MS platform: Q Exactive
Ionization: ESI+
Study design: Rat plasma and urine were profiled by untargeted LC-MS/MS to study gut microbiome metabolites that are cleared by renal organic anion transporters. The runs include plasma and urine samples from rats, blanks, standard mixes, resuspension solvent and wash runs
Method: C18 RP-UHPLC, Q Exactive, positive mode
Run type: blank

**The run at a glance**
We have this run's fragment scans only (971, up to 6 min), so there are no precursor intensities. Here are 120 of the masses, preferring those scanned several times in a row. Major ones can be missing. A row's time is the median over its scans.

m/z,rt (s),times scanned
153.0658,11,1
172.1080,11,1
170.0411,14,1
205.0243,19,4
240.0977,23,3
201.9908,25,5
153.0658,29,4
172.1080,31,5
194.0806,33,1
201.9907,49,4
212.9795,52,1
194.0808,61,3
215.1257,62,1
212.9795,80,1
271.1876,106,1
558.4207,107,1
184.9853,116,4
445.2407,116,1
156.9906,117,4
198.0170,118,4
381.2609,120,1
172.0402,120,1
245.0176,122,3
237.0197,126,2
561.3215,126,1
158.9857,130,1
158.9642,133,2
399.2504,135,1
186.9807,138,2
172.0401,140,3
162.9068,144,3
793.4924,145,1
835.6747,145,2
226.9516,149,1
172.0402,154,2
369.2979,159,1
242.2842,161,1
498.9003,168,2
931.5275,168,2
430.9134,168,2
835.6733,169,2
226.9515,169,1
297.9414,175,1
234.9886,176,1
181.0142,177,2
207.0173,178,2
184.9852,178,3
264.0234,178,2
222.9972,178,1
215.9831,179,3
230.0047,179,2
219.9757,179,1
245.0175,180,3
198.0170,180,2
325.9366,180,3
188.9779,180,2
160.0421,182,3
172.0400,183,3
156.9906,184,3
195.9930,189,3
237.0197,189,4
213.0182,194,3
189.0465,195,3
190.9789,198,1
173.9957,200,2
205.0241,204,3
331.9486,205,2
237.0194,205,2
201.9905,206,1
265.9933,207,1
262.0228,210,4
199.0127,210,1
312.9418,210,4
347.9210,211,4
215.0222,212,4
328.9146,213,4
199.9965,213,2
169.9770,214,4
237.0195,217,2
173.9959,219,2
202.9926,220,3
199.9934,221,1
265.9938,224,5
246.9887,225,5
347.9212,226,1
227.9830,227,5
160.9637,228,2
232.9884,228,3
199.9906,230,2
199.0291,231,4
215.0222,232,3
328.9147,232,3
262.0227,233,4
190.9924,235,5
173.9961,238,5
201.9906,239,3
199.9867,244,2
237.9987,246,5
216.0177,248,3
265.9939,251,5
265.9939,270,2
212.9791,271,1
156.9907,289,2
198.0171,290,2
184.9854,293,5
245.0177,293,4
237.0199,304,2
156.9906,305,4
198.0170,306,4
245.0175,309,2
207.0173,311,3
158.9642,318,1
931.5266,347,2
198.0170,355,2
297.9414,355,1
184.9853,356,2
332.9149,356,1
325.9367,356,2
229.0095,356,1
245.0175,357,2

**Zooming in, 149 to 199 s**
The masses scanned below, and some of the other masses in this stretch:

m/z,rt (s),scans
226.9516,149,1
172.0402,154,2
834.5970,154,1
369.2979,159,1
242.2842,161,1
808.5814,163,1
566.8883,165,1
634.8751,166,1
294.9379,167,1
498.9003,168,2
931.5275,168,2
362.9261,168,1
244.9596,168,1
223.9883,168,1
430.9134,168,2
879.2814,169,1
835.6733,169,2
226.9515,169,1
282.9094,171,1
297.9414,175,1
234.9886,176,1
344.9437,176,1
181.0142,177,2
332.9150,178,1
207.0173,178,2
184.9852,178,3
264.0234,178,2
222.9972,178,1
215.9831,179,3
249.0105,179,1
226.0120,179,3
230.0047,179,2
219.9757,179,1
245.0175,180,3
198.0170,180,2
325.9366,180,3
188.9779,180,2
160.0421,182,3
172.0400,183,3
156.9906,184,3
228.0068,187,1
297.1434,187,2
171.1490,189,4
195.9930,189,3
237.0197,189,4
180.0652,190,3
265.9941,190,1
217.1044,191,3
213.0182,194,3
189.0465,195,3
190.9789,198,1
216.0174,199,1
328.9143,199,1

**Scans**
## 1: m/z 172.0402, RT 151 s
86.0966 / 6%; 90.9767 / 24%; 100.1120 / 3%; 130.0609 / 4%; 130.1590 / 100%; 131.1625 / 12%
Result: Not annotated.

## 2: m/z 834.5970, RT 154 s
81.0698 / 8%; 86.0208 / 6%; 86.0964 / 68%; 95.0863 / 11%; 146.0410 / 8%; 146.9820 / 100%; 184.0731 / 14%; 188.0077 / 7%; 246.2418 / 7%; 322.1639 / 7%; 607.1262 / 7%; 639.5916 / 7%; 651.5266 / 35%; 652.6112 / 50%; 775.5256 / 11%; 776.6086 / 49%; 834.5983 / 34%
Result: Tentative composition C48H85NO8P+. Another ion of the same compound would help confirm this.
Assigned peaks: 81.0698 C6H9+; 86.0964 C5H12N+; 95.0863 C7H11+; 184.0731 C5H15NO4P+; 246.2418 C14H32NO2+; 322.1639 C17H24NO5+; 639.5916 C40H79O5+; 775.5256 C45H76O8P+; 776.6086 C47H85O6P+•; 834.5983 precursor

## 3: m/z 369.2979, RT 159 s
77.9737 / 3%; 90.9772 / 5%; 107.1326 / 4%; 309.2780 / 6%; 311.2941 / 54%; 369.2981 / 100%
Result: Precursor loses C2H4O2 to 309.2780. Formula candidates: C22H41O4+ 0.27.

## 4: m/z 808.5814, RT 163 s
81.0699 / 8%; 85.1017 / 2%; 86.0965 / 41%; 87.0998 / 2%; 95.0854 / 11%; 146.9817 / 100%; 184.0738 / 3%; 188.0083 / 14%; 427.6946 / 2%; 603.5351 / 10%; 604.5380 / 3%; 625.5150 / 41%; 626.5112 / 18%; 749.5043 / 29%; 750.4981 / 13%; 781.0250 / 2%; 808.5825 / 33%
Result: C44H84NNaO8P+; most likely C44H84NO8P as [M+Na]+. No structure assigned. Likely class: Glycerophospholipids.
Assigned peaks: 81.0699 C6H9+; 86.0965 C5H12N+; 95.0854 C7H11+; 146.9817 C2H5NaO4P+; 188.0083 C4H8NNaO4P+; 808.5825 precursor

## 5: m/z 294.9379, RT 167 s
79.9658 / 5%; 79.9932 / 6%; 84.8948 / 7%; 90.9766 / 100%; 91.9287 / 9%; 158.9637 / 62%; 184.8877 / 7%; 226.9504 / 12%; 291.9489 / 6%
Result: Likely salt cluster ion.

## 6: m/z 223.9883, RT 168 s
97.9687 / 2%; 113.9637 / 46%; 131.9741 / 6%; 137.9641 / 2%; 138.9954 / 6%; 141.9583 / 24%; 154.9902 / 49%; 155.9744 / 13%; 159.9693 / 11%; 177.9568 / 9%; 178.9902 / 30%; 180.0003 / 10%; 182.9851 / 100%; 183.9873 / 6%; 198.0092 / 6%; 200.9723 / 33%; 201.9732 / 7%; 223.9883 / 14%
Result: Likely inorganic or metal-containing ion.

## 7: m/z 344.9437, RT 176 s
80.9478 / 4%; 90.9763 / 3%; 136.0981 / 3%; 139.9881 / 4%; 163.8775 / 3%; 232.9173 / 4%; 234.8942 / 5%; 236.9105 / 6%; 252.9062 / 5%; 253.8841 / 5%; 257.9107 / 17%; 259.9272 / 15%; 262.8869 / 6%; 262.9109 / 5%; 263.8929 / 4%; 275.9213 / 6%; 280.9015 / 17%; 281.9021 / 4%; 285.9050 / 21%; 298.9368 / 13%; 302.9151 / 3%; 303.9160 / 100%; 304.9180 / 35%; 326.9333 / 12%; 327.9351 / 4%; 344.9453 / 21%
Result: Tentative composition C12H8BrClFN2O2+.
Assigned peaks: 232.9173 C8H4BrClF+; 257.9107 C9H3BrClFN+; 259.9272 C9H5BrClFN+; 298.9368 C11H6BrClFN2+; 303.9160 C10H5BrClFNO2+; 326.9333 C12H6BrClFN2O+; 344.9453 precursor

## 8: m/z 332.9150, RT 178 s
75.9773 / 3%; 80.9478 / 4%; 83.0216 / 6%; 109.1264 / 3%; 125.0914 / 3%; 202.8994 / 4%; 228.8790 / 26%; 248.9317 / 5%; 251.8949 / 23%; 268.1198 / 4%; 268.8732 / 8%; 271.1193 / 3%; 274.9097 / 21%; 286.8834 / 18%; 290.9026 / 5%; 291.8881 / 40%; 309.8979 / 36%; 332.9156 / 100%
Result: Likely inorganic or metal-containing ion.

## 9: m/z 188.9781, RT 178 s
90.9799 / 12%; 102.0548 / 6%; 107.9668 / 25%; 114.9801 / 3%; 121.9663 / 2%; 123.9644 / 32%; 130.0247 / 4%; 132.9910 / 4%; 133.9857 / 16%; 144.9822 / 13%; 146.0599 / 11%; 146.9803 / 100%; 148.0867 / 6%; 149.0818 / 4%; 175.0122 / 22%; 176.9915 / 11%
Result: Likely inorganic or metal-containing ion.

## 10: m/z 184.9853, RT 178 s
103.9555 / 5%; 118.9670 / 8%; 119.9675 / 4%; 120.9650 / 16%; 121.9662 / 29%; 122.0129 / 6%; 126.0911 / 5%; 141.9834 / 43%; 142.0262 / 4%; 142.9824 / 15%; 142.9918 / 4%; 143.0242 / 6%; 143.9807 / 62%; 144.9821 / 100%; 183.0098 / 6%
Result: Likely inorganic or metal-containing ion.

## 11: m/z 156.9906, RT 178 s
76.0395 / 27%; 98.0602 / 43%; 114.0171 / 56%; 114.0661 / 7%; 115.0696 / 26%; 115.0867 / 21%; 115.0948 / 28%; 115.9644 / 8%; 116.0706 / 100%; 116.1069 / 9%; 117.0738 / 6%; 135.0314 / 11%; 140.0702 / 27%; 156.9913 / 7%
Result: No confident match or formula.

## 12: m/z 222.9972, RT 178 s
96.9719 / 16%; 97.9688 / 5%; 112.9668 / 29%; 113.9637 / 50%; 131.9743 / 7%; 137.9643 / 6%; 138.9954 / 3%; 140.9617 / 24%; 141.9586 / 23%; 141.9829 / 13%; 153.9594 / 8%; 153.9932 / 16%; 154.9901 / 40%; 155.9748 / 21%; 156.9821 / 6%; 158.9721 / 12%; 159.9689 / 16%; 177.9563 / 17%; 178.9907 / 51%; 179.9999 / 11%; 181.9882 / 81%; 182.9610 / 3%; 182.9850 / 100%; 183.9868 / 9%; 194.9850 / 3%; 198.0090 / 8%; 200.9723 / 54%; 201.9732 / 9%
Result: Likely inorganic or metal-containing ion.

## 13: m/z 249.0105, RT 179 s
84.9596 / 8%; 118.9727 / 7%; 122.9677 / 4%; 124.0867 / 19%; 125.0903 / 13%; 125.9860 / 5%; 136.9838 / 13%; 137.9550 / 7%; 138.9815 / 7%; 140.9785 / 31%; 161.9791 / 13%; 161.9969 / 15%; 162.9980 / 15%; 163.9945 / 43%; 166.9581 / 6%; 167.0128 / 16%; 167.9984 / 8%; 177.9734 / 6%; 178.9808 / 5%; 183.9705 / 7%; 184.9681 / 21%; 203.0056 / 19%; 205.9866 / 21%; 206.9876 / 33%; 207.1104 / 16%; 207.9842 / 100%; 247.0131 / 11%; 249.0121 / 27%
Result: Precursor loses CH2O2 to 203.0056.

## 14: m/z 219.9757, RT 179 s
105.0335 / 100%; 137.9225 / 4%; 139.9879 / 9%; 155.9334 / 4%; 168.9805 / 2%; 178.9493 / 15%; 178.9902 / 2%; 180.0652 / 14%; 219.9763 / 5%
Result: Formula candidates: C8H8Cl2NS+ 0.11.

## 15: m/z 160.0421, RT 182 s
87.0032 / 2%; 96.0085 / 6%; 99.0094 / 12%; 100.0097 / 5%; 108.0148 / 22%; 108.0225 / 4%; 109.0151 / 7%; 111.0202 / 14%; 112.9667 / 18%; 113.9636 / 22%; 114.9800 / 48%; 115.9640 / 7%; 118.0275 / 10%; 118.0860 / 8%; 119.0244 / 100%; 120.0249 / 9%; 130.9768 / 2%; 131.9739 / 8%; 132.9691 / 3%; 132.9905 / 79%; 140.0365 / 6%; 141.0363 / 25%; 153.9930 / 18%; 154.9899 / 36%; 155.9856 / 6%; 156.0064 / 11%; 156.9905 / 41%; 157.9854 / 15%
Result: No confident match or formula.

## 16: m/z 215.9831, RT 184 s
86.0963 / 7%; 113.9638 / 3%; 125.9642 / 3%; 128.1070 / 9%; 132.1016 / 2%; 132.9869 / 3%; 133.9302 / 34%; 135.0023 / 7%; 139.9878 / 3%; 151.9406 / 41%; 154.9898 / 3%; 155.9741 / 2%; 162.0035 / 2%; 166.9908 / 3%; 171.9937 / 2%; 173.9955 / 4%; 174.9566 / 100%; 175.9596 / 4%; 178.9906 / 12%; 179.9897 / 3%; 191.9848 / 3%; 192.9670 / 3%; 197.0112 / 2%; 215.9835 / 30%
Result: Likely inorganic or metal-containing ion.

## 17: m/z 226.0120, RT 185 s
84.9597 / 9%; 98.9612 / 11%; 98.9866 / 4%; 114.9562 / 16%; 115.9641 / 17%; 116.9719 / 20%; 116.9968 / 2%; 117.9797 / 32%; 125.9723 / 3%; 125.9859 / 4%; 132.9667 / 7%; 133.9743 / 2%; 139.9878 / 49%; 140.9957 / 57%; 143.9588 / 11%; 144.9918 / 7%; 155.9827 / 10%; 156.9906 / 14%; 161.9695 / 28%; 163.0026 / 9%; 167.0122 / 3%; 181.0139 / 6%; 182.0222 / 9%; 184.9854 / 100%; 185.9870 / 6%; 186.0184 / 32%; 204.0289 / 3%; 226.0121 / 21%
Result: Likely inorganic or metal-containing ion.

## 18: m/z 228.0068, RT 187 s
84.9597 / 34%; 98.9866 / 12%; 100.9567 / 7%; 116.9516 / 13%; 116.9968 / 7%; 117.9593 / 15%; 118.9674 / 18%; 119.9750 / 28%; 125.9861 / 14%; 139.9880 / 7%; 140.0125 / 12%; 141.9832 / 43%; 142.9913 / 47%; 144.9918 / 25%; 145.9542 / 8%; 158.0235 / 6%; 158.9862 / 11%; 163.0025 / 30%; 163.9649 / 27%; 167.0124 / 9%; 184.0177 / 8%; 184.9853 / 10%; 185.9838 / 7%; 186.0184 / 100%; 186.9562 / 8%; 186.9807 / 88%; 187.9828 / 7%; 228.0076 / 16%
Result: Likely inorganic or metal-containing ion.

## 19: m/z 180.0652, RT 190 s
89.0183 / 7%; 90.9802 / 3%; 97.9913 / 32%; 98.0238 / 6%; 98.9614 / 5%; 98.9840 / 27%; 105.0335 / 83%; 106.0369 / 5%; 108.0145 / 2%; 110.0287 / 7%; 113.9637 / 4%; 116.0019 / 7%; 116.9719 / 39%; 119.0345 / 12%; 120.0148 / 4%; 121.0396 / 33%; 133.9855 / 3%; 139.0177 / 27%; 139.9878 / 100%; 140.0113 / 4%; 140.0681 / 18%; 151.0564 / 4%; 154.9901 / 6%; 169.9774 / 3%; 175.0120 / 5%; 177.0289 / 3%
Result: Composition C9H10NO3+; not identified further. Some main peaks are unassigned, so the spectrum may be mixed.

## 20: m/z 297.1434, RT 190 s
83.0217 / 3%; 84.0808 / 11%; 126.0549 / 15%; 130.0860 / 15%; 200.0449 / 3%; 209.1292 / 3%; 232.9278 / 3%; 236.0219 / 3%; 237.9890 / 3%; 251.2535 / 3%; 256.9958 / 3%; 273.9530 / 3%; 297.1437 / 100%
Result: C14H21N2O5+; most likely C14H20N2O5 as [M+H]+. No structure assigned. A better scan would help confirm this.
Assigned peaks: 84.0808 C5H10N+; 126.0549 C6H8NO2+; 130.0860 C6H12NO2+; 209.1292 C11H17N2O2+; 297.1437 precursor
Chance of each structure: 0.05 CC(=O)NC(CCCCn1ccc(=O)c(O)c1C)C(=O)O as [M+H]+ (in silico); 0.05 CC(=O)NC(CCCC[n+]1cc(O)cc(CO)c1)C(=O)O as [M]+; 0.04 CC(=O)NC(CCCCn1cc(O)c(=O)cc1C)C(=O)O as [M+H]+ (in silico); 0.86 other

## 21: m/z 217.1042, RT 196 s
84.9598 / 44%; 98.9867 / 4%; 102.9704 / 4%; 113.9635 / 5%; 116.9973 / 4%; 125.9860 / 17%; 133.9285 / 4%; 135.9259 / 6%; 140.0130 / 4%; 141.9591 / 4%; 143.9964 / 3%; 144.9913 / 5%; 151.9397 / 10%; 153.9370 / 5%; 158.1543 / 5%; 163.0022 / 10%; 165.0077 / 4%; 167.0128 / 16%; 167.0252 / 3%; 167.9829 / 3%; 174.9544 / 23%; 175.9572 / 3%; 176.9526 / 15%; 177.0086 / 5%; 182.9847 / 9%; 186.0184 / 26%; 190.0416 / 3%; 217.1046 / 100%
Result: Likely inorganic or metal-containing ion. A better scan would help confirm this.

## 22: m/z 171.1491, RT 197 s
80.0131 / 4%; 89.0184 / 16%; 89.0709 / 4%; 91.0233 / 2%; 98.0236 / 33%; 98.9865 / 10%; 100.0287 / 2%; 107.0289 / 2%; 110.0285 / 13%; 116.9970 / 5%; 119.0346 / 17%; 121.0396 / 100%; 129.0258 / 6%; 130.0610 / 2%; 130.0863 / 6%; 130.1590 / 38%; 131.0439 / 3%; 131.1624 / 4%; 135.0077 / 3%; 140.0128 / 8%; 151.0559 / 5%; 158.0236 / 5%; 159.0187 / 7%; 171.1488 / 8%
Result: Tentative composition C9H19N2O+. The call may need more than this one scan. Some main peaks are unassigned, so the spectrum may be mixed.

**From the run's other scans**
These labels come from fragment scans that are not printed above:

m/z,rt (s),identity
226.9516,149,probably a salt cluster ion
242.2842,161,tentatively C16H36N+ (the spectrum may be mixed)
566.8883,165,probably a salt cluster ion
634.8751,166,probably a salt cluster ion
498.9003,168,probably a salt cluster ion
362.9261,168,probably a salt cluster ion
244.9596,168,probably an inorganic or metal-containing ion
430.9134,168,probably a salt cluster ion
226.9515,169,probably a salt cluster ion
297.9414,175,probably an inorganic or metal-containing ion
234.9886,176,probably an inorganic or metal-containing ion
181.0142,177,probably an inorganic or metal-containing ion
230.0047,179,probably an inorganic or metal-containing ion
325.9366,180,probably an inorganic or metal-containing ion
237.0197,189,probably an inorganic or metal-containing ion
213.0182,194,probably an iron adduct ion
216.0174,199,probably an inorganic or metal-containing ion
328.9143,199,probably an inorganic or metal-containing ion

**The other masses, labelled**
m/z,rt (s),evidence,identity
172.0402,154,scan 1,unassigned
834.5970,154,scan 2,tentatively C48H85NO8P+
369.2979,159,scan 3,unassigned
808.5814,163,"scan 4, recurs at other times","probably C44H84NO8P [M+Na]+ (perhaps background, or a peak's tail)"
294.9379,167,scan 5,probably a salt cluster ion
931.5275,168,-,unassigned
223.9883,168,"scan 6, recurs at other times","probably an inorganic or metal-containing ion (perhaps background, or a peak's tail)"
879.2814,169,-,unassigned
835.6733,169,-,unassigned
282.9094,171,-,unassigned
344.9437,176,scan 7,tentatively C12H8BrClFN2O2+
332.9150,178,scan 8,probably an inorganic or metal-containing ion
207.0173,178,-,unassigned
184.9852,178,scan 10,probably an inorganic or metal-containing ion
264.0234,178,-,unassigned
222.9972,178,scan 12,probably an inorganic or metal-containing ion
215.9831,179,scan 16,probably an inorganic or metal-containing ion
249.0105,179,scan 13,unassigned
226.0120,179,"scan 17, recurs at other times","probably an inorganic or metal-containing ion (perhaps background, or a peak's tail)"
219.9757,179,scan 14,unassigned
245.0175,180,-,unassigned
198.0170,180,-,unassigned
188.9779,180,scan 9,probably an inorganic or metal-containing ion
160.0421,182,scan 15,unassigned
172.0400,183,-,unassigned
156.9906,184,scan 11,unassigned
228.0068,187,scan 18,probably an inorganic or metal-containing ion
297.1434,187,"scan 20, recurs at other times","probably C14H20N2O5 [M+H]+ (perhaps background, or a peak's tail)"
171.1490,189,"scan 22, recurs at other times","tentatively C9H19N2O+ (the spectrum may be mixed) (perhaps background, or a peak's tail)"
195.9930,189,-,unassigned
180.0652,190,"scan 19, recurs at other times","probably C9H10NO3+ (the spectrum may be mixed) (perhaps background, or a peak's tail)"
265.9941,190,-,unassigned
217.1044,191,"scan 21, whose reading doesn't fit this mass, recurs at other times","unassigned (perhaps background, or a peak's tail)"
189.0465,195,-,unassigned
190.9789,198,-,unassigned